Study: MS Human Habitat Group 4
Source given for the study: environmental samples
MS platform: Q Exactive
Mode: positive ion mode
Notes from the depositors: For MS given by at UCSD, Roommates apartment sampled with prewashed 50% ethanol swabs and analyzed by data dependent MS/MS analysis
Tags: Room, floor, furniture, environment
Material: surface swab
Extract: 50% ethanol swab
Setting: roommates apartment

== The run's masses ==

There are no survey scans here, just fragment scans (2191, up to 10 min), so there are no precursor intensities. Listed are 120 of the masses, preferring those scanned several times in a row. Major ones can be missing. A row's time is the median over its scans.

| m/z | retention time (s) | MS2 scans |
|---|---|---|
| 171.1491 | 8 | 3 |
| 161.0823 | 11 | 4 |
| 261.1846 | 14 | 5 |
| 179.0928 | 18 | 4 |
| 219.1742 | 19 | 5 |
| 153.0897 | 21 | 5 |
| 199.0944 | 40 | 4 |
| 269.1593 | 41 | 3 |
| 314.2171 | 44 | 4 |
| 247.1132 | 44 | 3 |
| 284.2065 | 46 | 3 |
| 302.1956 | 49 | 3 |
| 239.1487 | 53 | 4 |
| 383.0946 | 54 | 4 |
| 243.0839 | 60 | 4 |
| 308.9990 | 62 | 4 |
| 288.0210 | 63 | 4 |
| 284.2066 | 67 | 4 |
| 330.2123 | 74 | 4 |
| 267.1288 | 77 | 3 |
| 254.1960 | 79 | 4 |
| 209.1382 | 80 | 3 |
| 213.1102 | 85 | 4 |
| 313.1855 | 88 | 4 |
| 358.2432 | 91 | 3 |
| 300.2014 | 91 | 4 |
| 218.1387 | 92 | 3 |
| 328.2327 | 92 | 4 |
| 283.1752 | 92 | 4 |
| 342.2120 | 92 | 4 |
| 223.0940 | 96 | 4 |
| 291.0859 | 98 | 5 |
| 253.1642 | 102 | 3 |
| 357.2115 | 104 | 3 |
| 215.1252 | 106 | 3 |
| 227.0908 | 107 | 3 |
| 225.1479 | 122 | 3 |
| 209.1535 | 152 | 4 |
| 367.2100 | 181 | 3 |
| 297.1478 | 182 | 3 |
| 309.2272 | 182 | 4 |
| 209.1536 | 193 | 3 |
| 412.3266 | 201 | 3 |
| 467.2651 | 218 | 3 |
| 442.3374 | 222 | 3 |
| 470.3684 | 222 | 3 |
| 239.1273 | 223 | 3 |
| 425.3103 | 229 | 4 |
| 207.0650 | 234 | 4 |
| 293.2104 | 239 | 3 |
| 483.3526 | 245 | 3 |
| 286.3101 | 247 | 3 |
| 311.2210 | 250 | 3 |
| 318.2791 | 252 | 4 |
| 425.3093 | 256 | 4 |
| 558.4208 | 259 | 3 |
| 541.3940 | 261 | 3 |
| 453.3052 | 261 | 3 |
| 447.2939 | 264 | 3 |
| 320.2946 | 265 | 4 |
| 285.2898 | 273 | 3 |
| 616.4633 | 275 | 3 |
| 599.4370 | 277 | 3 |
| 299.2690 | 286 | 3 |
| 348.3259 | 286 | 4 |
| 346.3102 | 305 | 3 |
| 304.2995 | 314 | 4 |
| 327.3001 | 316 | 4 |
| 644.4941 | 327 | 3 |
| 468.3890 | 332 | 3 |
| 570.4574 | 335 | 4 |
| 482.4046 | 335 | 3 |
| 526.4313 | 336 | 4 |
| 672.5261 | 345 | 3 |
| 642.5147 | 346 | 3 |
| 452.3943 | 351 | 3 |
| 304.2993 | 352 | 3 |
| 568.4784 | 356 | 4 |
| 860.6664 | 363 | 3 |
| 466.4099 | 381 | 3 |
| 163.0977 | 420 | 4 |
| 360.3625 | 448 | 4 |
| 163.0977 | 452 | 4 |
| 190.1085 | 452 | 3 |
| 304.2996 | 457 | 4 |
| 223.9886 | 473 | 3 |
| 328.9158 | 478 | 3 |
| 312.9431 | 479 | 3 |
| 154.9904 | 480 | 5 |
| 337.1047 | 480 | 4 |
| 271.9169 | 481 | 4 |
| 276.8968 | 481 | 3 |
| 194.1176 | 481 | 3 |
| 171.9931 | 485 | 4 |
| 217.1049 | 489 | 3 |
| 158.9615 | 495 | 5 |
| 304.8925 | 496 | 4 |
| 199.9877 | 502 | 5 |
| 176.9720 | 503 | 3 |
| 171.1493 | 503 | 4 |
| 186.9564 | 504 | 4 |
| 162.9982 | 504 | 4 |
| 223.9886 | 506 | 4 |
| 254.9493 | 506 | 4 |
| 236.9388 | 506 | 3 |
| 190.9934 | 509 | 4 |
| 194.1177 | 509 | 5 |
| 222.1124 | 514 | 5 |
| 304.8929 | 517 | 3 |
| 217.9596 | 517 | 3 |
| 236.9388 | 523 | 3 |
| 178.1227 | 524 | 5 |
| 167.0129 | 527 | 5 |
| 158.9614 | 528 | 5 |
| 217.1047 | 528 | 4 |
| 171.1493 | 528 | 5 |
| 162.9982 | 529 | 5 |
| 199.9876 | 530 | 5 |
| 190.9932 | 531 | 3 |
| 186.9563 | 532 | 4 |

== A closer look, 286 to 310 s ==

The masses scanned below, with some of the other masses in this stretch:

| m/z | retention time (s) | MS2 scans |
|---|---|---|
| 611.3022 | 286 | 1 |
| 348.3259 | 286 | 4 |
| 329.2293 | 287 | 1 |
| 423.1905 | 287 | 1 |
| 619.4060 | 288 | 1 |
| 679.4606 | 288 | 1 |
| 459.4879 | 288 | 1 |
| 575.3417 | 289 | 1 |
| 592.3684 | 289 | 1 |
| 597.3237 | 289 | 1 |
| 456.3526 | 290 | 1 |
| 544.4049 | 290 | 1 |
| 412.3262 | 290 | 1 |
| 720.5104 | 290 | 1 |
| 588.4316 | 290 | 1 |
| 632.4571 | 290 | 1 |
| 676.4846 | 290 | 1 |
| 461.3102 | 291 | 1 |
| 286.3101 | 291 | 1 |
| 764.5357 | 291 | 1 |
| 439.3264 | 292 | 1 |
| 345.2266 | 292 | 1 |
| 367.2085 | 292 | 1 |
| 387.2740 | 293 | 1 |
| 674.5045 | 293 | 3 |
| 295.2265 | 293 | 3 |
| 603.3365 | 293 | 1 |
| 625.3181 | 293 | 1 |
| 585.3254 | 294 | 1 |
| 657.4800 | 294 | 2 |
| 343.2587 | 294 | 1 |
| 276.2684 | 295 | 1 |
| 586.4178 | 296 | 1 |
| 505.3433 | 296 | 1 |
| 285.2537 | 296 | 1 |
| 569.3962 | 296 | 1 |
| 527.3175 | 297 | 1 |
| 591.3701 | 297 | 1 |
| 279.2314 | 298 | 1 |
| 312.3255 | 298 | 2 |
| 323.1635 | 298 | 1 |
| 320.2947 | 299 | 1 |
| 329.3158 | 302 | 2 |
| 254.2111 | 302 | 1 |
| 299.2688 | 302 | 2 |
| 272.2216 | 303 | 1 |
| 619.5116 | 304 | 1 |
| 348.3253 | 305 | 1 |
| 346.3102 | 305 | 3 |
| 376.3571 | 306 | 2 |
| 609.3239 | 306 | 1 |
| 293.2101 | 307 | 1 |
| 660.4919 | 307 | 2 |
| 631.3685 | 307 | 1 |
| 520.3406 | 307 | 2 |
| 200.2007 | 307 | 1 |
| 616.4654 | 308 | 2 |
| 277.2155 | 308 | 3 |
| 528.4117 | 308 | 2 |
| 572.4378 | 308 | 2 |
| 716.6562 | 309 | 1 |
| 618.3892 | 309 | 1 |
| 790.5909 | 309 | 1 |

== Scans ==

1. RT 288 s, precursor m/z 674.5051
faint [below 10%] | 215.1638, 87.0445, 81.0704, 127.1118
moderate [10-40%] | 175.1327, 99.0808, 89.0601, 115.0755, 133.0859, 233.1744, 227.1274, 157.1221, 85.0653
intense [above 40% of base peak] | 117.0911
Tentatively PPG (11), CC(O)COC(C)COC(C)COC(C)COC(C)COC(C)COC(C)COC(C)COC(C)COC(C)COC(C)CO (C33H68O12, [M+NH4]+). Confidence 0.51. Likely class: Organooxygen compounds.
Candidates for C33H68O12 [M+NH4]+, with the chance of each:
- PPG (11), CC(O)COC(C)COC(C)COC(C)COC(C)COC(C)COC(C)COC(C)COC(C)COC(C)COC(C)CO (0.51)
- other (0.49)

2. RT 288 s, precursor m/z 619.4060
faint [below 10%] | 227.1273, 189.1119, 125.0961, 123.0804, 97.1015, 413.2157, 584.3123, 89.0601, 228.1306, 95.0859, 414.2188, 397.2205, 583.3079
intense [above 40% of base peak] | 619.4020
Low-mass fragments fit 97.1015 C7H13+, 95.0859 C7H11+, 89.0601 C4H9O2+. Commonly read as 89.0601 (polyethylene glycol unit), though other structures fit.

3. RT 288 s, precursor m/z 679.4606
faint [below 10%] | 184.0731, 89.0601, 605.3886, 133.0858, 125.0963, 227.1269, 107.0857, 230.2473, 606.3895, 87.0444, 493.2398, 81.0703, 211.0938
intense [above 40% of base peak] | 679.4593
Low-mass fragments fit 125.0963 C8H13O+, 107.0857 C8H11+, 89.0601 C4H9O2+, 87.0444 C4H7O2+, 81.0703 C6H9+. Commonly read as 89.0601 (polyethylene glycol unit), though other structures fit.

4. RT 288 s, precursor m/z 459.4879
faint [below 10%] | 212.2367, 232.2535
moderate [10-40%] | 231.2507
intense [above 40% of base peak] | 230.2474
Ion formula probably C28H63N2O2+. Confidence 0.71.

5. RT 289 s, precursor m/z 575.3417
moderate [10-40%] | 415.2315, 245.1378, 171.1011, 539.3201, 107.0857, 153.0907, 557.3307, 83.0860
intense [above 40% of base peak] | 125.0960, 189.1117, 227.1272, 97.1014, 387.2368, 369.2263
Precursor loses H2O to 557.3307, 2 H2O to 539.3201. Fragment formulas: 189.1117 C9H17O4+, 125.0960 C8H13O+. Ion formula probably C29H51O11+.

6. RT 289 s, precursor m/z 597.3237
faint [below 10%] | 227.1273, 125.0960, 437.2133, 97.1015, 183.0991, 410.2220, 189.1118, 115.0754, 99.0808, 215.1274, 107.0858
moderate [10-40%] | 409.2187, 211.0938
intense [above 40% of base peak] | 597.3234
Ion formula probably C29H50NaO11+.

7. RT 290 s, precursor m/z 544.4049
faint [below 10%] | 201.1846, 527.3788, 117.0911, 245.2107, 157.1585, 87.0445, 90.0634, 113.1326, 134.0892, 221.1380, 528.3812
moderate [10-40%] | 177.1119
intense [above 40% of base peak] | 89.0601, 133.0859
Fragments: 201.1846 C12H25O2+, 177.1119 C8H17O4+, 89.0601 C4H9O2+. Tentatively CCCCCCCCOCCOCCOCCOCCOCCOCCOCCOCCOCCO (C26H54O10, [M+NH4]+). Confidence 0.65. Likely class: Organooxygen compounds.
Candidates for C26H54O10 [M+NH4]+, with the chance of each:
- CCCCCCCCOCCOCCOCCOCCOCCOCCOCCOCCOCCO (0.65)
- CCCCC(CC)COCCOCCOCCOCCOCCOCCOCCOCCOCCO (0.04)
- other (0.31)

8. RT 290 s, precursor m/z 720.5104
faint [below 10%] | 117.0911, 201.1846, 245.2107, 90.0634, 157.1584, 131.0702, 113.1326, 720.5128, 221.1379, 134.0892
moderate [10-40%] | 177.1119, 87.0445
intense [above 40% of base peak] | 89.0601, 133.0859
Tentatively CCCCCCCCOCCOCCOCCOCCOCCOCCOCCOCCOCCOCCOCCOCCOCCO or a related isomer (C34H70O14, [M+NH4]+). Confidence 0.51. Likely class: Organooxygen compounds. This scan alone may not settle the call.
Candidates for C34H70O14 [M+NH4]+, with the chance of each:
- CCCCCCCCOCCOCCOCCOCCOCCOCCOCCOCCOCCOCCOCCOCCOCCO (0.35)
- other (0.65)

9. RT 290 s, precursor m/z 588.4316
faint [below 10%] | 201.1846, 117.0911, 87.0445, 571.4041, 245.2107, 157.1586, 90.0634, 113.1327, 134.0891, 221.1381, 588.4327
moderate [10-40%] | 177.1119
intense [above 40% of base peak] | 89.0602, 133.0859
Fragments: 177.1119 C8H17O4+, 89.0602 C4H9O2+. Ion C28H62NO11+, likely [M+NH4]+ of C28H58O11; structure open. Confidence 0.94. Likely class: Organooxygen compounds.
Candidates for C28H58O11 [M+NH4]+, with the chance of each:
- CCCCCCCCOCCOCCOCCOCCOCCOCCOCCOCCOCCOCCO (0.35)
- CCCCC(CC)COCCOCCOCCOCCOCCOCCOCCOCCOCCOCCO (0.07)
- other (0.58)

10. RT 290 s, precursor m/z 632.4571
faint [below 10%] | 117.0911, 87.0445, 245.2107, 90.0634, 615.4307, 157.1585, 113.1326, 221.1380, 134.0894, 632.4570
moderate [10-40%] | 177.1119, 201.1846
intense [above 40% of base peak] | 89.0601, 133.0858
Assigned ions: 177.1119 C8H17O4+, 89.0601 C4H9O2+. Tentatively CCCCCCCCOCCOCCOCCOCCOCCOCCOCCOCCOCCOCCOCCO or a related isomer (C30H62O12, [M+NH4]+). Confidence 0.50. Likely class: Organooxygen compounds.
Candidates for C30H62O12 [M+NH4]+, with the chance of each:
- CCCCCCCCOCCOCCOCCOCCOCCOCCOCCOCCOCCOCCOCCO (0.37)
- other (0.63)

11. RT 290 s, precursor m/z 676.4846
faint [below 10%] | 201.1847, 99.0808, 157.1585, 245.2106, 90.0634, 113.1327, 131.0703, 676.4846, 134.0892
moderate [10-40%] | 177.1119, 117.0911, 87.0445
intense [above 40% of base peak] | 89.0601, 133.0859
Fragment formulas: 201.1847 C12H25O2+, 177.1119 C8H17O4+, 117.0911 C6H13O2+, 99.0808 C6H11O+, 89.0601 C4H9O2+, 87.0445 C4H7O2+. Tentatively CCCCCCCCOCCOCCOCCOCCOCCOCCOCCOCCOCCOCCOCCOCCO (C32H66O13, [M+NH4]+). Confidence 0.66. Likely class: Organooxygen compounds.
Candidates for C32H66O13 [M+NH4]+, with the chance of each:
- CCCCCCCCOCCOCCOCCOCCOCCOCCOCCOCCOCCOCCOCCOCCO (0.66)
- other (0.34)

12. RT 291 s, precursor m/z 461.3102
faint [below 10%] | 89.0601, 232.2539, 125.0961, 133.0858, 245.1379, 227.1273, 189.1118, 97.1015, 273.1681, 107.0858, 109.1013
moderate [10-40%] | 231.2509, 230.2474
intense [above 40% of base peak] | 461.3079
Ion formula probably C22H46NaO8+. This ion alone may not settle the call.

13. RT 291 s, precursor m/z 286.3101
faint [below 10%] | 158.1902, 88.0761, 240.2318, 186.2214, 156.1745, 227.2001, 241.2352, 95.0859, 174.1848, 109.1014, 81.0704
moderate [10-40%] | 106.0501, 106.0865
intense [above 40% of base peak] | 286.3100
Assigned ions: 186.2214 C12H28N+, 174.1848 C10H24NO+, 158.1902 C10H24N+, 156.1745 C10H22N+, 95.0859 C7H11+, 88.0761 C4H10NO+. Ion formula probably C18H40NO+.

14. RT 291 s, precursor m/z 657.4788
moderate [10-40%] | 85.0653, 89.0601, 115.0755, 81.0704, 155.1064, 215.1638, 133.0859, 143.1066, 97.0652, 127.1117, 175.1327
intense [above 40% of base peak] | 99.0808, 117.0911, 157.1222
Comes out with scan 1, and the two masses fit one molecule, C33H68O12, as [M+NH4]+ there and [M+H]+ here. The ion is then C33H69O12+.

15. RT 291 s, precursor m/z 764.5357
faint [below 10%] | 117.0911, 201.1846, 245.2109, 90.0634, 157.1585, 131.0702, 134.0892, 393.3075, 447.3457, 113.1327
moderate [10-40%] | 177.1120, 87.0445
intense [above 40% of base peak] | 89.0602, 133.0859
Assigned product ions: 177.1120 C8H17O4+, 89.0602 C4H9O2+. Tentatively CCCCCCCCOCCOCCOCCOCCOCCOCCOCCOCCOCCOCCOCCOCCOCCOCCO or a related isomer (C36H74O15, [M+NH4]+). Confidence 0.50.
Candidates for C36H74O15 [M+NH4]+, with the chance of each:
- CCCCCCCCOCCOCCOCCOCCOCCOCCOCCOCCOCCOCCOCCOCCOCCOCCO (0.29)
- other (0.71)

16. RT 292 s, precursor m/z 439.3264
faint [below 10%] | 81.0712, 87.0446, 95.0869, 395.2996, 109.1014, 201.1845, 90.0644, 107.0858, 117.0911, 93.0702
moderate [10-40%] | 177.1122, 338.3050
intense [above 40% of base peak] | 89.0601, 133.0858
Ion formula C22H47O8+; adduct and structure open. This ion alone may not settle the call. Confidence 0.91.

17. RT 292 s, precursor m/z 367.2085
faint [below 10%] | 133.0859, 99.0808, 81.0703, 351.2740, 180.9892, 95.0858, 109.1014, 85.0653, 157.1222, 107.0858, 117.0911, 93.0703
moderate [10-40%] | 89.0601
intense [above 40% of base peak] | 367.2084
Ion C18H32NaO6+, likely [M+Na]+ of C18H32O6; structure open. This ion alone may not settle the call. Confidence 0.92.

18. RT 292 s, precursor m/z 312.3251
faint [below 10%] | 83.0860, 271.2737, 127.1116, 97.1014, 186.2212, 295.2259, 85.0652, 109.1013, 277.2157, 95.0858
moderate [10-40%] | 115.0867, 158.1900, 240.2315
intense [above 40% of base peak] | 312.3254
Ion formula probably C20H42NO+. This scan alone may not settle the call. Confidence 0.84.

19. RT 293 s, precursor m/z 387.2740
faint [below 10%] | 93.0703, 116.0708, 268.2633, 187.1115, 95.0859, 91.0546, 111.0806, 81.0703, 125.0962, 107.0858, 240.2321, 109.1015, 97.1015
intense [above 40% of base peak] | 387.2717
Low-mass fragments fit 116.0708 C5H10NO2+, 111.0806 C7H11O+, 95.0859 C7H11+, 93.0703 C7H9+, 91.0546 C7H7+. Commonly read as 91.0546 (benzyl or tropylium), though other structures fit. Ranked ion formulas (unconfirmed): C22H35N4O2+ 0.10.

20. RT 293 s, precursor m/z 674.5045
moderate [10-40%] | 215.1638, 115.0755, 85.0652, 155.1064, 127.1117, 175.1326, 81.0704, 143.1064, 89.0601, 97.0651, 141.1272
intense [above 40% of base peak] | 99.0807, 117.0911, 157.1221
[M+NH4]+ of C33H68O12; probably PPG (11), CC(O)COC(C)COC(C)COC(C)COC(C)COC(C)COC(C)COC(C)COC(C)COC(C)COC(C)CO or a near isomer. Confidence 0.71. Likely class: Organooxygen compounds. This scan alone may not settle the call.
Candidates for C33H68O12 [M+NH4]+, with the chance of each:
- PPG (11), CC(O)COC(C)COC(C)COC(C)COC(C)COC(C)COC(C)COC(C)COC(C)COC(C)COC(C)CO (0.37)
- other (0.63)

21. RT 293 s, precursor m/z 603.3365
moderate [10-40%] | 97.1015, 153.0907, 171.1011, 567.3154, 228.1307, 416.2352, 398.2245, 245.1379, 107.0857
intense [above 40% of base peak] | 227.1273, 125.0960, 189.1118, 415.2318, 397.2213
Precursor loses 2 H2O to 567.3154. Assigned ions: 227.1273 C12H19O4+, 125.0960 C8H13O+. Ion formula probably C30H51O12+.

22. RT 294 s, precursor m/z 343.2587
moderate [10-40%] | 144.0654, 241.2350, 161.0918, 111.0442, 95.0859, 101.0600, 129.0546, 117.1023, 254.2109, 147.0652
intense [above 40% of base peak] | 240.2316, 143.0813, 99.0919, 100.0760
Fragments: 240.2316 C15H30NO+, 143.0813 C6H11N2O2+, 99.0919 C5H11N2+. Ion C18H35N2O4+, likely [M+H]+ of C18H34N2O4; structure open. Confidence 0.71.

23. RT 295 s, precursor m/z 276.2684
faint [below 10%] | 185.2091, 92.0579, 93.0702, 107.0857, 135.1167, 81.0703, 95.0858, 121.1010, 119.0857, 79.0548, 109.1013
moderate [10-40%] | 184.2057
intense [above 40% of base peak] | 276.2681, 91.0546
Fragments: 184.2057 C12H26N+, 93.0702 C7H9+, 91.0546 C7H7+. Ion formula C19H34N+; adduct and structure open. Confidence 1.00. Likely class: Benzene and substituted derivatives.

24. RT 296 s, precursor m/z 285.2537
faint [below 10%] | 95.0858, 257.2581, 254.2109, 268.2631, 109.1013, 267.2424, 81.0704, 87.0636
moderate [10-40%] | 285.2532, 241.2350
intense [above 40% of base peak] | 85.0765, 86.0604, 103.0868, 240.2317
Fragments: 86.0604 C4H8NO+, 85.0765 C4H9N2+. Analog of GABA-C12:0 (CCCCCCCCCCCC(=O)NCCCC(=O)O); mass difference -0.9840, +HN -O. (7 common, 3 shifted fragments) So [M+H]+ of C16H32N2O2. The formula is firmer than the structure.

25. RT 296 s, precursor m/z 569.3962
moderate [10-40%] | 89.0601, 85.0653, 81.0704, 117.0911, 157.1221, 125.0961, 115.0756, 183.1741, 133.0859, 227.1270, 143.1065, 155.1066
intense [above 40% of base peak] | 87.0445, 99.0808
Low-mass fragments fit 99.0808 C6H11O+, 89.0601 C4H9O2+, 87.0445 C4H7O2+, 85.0653 C5H9O+, 81.0704 C6H9+. Commonly read as 89.0601 (polyethylene glycol unit), though other structures fit.

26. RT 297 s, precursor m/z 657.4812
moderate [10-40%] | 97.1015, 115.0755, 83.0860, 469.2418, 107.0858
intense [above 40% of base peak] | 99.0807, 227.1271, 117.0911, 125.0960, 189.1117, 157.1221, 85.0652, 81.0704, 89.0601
Comes out with scan 20, and together they fit one molecule, C33H68O12, as [M+NH4]+ there and [M+H]+ here. Going by this scan only: Low-mass fragments fit 99.0807 C6H11O+, 97.1015 C7H13+, 89.0601 C4H9O2+, 85.0652 C5H9O+, 81.0704 C6H9+. Commonly read as 89.0601 (polyethylene glycol unit), though other structures fit.

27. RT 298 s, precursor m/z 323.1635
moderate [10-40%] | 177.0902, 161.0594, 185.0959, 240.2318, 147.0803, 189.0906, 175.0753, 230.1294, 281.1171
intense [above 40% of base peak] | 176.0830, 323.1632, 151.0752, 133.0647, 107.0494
Peaks explained: 161.0594 C10H9O2+, 151.0752 C9H11O2+, 133.0647 C9H9O+, 107.0494 C7H7O+. The ion is best explained as C21H23O3+.

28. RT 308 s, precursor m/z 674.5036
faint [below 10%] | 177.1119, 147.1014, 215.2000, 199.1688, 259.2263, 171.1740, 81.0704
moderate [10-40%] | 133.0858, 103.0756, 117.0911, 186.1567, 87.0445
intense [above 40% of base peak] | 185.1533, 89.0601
Fragment formulas: 185.1533 C11H21O2+, 117.0911 C6H13O2+, 103.0756 C5H11O2+, 89.0601 C4H9O2+. Ion formula probably C33H72NO12+. Confidence 0.65.

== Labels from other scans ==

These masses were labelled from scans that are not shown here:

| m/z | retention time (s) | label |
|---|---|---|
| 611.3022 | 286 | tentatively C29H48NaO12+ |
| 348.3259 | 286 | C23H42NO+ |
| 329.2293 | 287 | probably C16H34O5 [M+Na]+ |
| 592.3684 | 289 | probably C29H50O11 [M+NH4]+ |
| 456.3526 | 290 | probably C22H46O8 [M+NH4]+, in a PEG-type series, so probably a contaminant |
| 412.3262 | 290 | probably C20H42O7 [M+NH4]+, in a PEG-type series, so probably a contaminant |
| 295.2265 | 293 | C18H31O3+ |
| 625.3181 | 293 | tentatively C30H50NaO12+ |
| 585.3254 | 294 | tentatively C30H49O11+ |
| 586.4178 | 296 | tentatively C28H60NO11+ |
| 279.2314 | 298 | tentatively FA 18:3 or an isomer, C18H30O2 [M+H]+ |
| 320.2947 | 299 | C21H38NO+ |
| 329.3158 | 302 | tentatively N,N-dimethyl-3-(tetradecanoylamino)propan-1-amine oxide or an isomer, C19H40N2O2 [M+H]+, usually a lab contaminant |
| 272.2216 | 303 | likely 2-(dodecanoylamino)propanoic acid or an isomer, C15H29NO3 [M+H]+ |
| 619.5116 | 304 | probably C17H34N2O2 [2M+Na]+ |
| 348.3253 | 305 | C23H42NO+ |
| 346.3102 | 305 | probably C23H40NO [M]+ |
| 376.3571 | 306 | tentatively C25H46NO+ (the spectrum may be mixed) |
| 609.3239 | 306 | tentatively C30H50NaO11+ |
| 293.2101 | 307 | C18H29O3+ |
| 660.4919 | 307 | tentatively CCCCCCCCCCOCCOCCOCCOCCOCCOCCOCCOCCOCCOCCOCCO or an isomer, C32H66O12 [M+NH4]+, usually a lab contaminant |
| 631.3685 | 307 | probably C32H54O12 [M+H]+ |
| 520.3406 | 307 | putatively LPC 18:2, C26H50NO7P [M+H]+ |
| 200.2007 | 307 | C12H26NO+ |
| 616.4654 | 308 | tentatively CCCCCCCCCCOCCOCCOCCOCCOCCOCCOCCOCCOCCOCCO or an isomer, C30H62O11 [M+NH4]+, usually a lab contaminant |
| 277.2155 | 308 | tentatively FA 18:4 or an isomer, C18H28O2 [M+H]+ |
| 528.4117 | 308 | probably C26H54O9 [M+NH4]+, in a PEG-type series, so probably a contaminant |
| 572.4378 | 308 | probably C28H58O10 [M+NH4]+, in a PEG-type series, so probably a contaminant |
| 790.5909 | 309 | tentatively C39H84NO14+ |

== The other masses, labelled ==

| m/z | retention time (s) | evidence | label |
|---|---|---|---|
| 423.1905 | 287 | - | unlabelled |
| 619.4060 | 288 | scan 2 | unlabelled |
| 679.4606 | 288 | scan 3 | unlabelled |
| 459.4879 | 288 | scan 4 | tentatively C28H63N2O2+ |
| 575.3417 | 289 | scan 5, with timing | probably [M+H]+ of the molecule that gives 592.3684 (C29H50O11) |
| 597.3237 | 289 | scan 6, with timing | probably [M+Na]+ of the molecule that gives 592.3684 (C29H50O11) |
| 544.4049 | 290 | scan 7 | tentatively CCCCCCCCOCCOCCOCCOCCOCCOCCOCCOCCOCCO, C26H54O10 [M+NH4]+, usually a lab contaminant |
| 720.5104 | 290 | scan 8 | tentatively CCCCCCCCOCCOCCOCCOCCOCCOCCOCCOCCOCCOCCOCCOCCOCCO or an isomer, C34H70O14 [M+NH4]+, usually a lab contaminant |
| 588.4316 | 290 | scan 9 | probably C28H58O11 [M+NH4]+, in a PEG-type series, so probably a contaminant |
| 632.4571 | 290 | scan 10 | tentatively CCCCCCCCOCCOCCOCCOCCOCCOCCOCCOCCOCCOCCOCCO or an isomer, C30H62O12 [M+NH4]+, usually a lab contaminant |
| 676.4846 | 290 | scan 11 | tentatively CCCCCCCCOCCOCCOCCOCCOCCOCCOCCOCCOCCOCCOCCOCCO, C32H66O13 [M+NH4]+, usually a lab contaminant |
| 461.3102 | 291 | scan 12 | tentatively C22H46NaO8+ |
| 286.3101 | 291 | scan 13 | tentatively C18H40NO+ |
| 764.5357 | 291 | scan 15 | tentatively CCCCCCCCOCCOCCOCCOCCOCCOCCOCCOCCOCCOCCOCCOCCOCCOCCO or an isomer, C36H74O15 [M+NH4]+, usually a lab contaminant |
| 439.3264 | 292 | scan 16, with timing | probably [M+H]+ of the molecule that gives 456.3526 (C22H46O8), in a PEG-type series, so probably a contaminant |
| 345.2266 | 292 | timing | probably [M+H]+ of the molecule that gives 367.2085 (C18H32O6) |
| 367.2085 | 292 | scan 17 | probably C18H32O6 [M+Na]+ |
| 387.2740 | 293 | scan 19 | unlabelled |
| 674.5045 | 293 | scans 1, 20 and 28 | likely PPG (11) or an isomer, C33H68O12 [M+NH4]+, usually a lab contaminant |
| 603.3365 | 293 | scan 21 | tentatively C30H51O12+ |
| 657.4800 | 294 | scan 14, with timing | probably [M+H]+ of the molecule that gives 674.5045 (likely PPG (11) or an isomer), usually a lab contaminant |
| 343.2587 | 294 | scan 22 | probably C18H34N2O4 [M+H]+ |
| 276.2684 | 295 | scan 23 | C19H34N+ |
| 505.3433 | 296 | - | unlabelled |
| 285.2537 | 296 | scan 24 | probably C16H32N2O2 [M+H]+ |
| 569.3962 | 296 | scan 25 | unlabelled |
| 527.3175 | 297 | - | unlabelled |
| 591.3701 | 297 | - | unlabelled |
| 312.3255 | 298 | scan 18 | tentatively C20H42NO+ |
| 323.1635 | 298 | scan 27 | C21H23O3+ |
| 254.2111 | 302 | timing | probably [M+H-H2O]+ of the molecule that gives 272.2216 (likely 2-(dodecanoylamino)propanoic acid or an isomer) |
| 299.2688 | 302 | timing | probably [M+H]+ of the molecule that gives 619.5116 (C17H34N2O2) |
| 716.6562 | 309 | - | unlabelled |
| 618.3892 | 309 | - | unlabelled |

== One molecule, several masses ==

- At 289 s, 3 masses probably come from one molecule, C29H50O11: 592.3684 [M+NH4]+, 575.3417 [M+H]+ and 597.3237 [M+Na]+.
- At 290 s, 2 masses probably come from one molecule, C22H46O8, in a PEG-type series, so probably a contaminant: 456.3526 [M+NH4]+ and 439.3264 [M+H]+.
- At 292 s, 2 masses probably come from one molecule, C18H32O6: 367.2085 [M+Na]+ and 345.2266 [M+H]+.
- At 293 s, 2 masses probably come from one molecule, likely PPG (11) or an isomer (C33H68O12), usually a lab contaminant: 674.5045 [M+NH4]+ and 657.4800 [M+H]+.
- At 303 s, 2 masses probably come from one molecule, likely 2-(dodecanoylamino)propanoic acid or an isomer (C15H29NO3): 272.2216 [M+H]+ and 254.2111 [M+H-H2O]+.
- At 304 s, 2 masses probably come from one molecule, C17H34N2O2: 619.5116 [2M+Na]+ and 299.2688 [M+H]+.